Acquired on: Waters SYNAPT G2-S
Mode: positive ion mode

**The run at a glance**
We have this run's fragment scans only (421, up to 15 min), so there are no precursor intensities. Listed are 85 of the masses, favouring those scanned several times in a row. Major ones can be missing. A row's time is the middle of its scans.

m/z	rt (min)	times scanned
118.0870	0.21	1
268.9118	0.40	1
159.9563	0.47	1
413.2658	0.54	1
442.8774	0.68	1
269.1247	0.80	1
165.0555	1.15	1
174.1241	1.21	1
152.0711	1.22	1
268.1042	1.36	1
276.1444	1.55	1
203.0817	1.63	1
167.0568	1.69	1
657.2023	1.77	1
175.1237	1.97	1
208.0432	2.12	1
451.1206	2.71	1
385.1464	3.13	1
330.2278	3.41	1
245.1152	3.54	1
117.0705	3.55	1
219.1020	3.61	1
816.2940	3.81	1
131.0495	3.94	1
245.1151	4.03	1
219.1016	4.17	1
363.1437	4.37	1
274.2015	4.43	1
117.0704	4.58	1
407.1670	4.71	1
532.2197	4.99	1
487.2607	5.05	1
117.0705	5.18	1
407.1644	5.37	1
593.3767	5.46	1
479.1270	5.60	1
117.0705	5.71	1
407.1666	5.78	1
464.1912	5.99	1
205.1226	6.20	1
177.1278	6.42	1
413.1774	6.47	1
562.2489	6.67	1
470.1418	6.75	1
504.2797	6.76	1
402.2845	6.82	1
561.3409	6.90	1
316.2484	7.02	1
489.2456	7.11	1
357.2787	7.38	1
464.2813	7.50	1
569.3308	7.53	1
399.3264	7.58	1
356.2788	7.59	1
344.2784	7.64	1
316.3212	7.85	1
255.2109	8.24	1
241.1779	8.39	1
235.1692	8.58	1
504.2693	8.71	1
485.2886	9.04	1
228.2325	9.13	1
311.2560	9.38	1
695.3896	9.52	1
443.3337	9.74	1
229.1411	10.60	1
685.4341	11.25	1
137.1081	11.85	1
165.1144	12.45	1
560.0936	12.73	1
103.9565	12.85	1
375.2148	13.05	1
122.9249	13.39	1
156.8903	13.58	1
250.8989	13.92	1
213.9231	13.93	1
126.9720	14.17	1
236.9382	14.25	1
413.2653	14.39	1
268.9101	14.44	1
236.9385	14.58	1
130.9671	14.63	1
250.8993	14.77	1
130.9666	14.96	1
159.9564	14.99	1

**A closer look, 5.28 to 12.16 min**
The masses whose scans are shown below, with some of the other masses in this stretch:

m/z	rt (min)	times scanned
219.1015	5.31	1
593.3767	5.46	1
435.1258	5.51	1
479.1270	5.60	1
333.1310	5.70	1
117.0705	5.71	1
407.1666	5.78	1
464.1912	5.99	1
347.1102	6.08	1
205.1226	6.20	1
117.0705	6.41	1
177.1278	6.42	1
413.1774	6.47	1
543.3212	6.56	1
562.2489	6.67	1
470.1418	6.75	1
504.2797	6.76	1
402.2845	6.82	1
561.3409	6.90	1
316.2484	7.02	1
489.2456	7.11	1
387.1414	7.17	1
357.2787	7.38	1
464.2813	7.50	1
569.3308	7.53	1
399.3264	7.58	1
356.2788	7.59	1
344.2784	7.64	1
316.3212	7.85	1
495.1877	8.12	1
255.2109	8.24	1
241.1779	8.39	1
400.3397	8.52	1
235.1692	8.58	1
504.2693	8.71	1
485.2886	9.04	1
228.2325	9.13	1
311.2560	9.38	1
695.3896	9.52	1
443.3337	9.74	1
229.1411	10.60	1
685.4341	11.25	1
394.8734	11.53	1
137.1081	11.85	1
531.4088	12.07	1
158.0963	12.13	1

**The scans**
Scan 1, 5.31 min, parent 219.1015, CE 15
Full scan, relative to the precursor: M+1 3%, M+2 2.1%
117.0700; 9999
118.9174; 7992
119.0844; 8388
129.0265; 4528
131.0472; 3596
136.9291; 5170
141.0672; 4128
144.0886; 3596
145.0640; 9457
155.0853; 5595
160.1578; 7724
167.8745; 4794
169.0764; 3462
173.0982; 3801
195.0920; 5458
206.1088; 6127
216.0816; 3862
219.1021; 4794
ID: Best ion formula, uncertain: C13H15O3+. Some main peaks are unassigned, so the spectrum may be mixed.

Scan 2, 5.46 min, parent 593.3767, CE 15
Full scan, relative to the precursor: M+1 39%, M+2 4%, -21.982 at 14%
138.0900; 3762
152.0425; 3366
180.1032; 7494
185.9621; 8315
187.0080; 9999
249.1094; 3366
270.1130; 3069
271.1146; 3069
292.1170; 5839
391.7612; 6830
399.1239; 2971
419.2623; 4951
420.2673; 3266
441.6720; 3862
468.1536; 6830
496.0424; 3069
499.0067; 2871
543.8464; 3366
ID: Composition C30H54N2NaO8+; not identified further. This ion alone may not settle the call. Some main peaks are unassigned, so the spectrum may be mixed.

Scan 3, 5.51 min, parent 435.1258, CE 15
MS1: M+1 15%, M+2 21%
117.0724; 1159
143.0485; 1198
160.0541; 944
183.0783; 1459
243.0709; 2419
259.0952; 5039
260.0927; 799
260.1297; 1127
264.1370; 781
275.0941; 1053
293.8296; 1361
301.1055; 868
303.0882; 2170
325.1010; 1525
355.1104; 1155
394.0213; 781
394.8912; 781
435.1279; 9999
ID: Losses from the precursor: C6H8O6 to 259.0952. Tentative formulas, best first: C17H27N2O7S2+ 0.16.

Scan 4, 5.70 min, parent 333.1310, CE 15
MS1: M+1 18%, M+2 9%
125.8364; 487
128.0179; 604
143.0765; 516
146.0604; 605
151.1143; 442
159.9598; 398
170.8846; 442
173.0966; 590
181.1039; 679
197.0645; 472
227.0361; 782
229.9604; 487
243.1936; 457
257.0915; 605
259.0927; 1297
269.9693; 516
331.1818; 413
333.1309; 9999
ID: Unassigned.

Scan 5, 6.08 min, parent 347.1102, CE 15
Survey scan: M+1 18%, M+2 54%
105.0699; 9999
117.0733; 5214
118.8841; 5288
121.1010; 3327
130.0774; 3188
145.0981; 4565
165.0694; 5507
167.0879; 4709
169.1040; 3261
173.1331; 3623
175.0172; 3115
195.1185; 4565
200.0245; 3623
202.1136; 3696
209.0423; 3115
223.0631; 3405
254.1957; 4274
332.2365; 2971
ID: Small ions: 173.1331 C13H17+, 121.1010 C9H13+, 105.0699 C8H9+.

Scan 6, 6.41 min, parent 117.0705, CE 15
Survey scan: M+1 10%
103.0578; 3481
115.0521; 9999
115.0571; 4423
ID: Composition C9H9+; not identified further. Possibly formed in the source. Some main peaks are unassigned, so the spectrum may be mixed.

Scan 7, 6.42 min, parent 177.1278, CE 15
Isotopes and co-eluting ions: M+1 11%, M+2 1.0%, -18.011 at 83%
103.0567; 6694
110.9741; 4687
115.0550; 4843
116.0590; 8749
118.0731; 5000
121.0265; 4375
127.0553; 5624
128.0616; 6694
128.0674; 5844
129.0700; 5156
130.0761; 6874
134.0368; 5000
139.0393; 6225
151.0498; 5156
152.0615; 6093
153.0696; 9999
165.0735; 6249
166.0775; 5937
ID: No confident match or formula.

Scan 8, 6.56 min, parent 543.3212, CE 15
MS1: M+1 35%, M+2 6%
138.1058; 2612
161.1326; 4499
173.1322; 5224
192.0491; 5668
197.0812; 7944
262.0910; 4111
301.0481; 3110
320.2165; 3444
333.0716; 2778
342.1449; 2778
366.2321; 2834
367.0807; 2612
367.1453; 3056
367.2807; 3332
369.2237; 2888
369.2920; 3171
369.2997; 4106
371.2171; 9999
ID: Best ion formula, uncertain: C34H43N2O4+. This ion alone may not settle the call.

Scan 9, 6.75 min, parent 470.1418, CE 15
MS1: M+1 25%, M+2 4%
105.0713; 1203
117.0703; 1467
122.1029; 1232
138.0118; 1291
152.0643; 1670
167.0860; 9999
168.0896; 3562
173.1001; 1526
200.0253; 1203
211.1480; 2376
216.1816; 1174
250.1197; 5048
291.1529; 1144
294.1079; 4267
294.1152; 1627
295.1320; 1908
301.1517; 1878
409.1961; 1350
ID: Losses from the precursor: C6H8O6 to 294.1079. Small ions: 117.0703 C9H9+.

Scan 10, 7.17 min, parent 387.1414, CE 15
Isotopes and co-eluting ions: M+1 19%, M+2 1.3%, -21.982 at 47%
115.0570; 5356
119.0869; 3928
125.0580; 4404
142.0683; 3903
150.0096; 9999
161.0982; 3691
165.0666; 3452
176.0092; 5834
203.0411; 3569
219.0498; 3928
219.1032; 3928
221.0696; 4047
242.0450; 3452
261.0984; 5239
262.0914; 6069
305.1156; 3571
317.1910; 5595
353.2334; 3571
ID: Best ion formula, uncertain: C19H24NaO7+. This ion alone may not settle the call.

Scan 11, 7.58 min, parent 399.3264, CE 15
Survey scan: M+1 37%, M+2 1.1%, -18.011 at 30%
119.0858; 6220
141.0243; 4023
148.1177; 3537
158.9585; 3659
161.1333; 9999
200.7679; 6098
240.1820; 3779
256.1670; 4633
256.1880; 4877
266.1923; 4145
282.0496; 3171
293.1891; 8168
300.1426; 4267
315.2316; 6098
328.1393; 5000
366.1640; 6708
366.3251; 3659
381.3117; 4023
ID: Best ion formula, uncertain: C27H43O2+. Some main peaks are unassigned, so the spectrum may be mixed.

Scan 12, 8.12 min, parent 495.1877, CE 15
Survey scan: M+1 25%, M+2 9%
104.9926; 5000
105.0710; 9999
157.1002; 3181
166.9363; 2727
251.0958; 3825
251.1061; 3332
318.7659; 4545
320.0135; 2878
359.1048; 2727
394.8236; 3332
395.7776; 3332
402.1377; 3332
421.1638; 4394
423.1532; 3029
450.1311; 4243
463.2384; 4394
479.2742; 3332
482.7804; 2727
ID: Losses from the precursor: C2H7N to 450.1311. Small ions: 105.0710 C8H9+.

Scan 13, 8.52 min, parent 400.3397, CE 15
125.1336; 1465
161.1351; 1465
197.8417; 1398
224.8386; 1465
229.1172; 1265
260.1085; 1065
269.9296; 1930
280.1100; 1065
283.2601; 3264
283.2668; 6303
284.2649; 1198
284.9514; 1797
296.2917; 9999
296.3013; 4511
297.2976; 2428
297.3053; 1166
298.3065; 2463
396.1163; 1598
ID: Best ion formula, uncertain: C23H46NO4+. A better scan would help confirm this. Some main peaks are unassigned, so the spectrum may be mixed. The spectrum may be mixed.

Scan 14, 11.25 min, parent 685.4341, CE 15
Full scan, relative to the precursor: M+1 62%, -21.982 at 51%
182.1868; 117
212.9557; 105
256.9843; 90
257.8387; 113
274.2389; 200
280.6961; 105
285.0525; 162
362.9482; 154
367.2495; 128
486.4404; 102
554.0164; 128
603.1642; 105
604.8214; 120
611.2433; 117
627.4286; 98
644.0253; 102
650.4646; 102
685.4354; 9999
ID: Best ion formula, uncertain: C42H63NaO4P+. This ion alone may not settle the call.

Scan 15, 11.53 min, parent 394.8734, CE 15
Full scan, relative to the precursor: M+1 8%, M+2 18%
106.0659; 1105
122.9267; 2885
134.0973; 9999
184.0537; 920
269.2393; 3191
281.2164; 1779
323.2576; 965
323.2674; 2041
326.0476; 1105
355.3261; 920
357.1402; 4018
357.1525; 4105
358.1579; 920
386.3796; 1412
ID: Small ions: 134.0973 C9H12N+, 106.0659 C7H8N+.

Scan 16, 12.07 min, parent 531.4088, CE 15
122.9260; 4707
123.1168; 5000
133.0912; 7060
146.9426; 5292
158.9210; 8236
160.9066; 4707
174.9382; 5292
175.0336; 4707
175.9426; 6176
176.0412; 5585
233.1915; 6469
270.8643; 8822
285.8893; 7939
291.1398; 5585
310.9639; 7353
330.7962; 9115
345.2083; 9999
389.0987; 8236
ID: Best ion formula, uncertain: C30H59O5S+. This ion alone may not settle the call. Some main peaks are unassigned, so the spectrum may be mixed. The spectrum may be mixed.

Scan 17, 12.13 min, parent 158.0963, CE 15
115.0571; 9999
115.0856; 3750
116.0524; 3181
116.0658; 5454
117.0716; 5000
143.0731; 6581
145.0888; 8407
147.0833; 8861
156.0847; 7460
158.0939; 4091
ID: Best ion formula, uncertain: C11H12N+. Some main peaks are unassigned, so the spectrum may be mixed. The spectrum may be mixed.

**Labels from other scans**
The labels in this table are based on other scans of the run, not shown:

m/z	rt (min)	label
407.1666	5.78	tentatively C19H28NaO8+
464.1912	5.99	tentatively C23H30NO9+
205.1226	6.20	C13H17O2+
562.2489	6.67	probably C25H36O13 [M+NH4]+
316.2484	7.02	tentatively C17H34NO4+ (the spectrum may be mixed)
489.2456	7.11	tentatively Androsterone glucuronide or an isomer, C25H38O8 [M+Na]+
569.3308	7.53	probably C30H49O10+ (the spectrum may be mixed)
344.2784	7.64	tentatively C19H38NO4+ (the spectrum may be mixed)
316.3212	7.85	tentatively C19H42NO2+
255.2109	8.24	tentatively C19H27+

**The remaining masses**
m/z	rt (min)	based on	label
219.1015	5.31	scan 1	tentatively C13H15O3+ (the spectrum may be mixed)
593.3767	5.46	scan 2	probably C30H54N2NaO8+ (the spectrum may be mixed)
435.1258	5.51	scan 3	unknown
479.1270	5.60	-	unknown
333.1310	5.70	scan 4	unknown
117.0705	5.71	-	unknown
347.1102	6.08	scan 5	unknown
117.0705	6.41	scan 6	probably C9H9+ (the spectrum may be mixed)
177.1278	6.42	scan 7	unknown
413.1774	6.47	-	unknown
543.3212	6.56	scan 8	tentatively C34H43N2O4+
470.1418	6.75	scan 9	unknown
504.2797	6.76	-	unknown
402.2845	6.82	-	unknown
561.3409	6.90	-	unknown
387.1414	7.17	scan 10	tentatively C19H24NaO7+
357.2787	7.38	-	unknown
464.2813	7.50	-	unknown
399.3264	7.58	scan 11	tentatively C27H43O2+ (the spectrum may be mixed)
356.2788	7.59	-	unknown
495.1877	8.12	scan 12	unknown
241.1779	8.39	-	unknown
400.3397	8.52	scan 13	tentatively C23H46NO4+ (the spectrum may be mixed)
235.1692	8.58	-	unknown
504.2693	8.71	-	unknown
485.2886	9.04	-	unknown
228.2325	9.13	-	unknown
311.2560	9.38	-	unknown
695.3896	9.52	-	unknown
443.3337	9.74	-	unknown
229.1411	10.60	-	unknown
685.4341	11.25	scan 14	tentatively C42H63NaO4P+
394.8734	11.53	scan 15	unknown
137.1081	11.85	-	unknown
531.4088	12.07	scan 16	tentatively C30H59O5S+ (the spectrum may be mixed)
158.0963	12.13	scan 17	tentatively C11H12N+ (the spectrum may be mixed)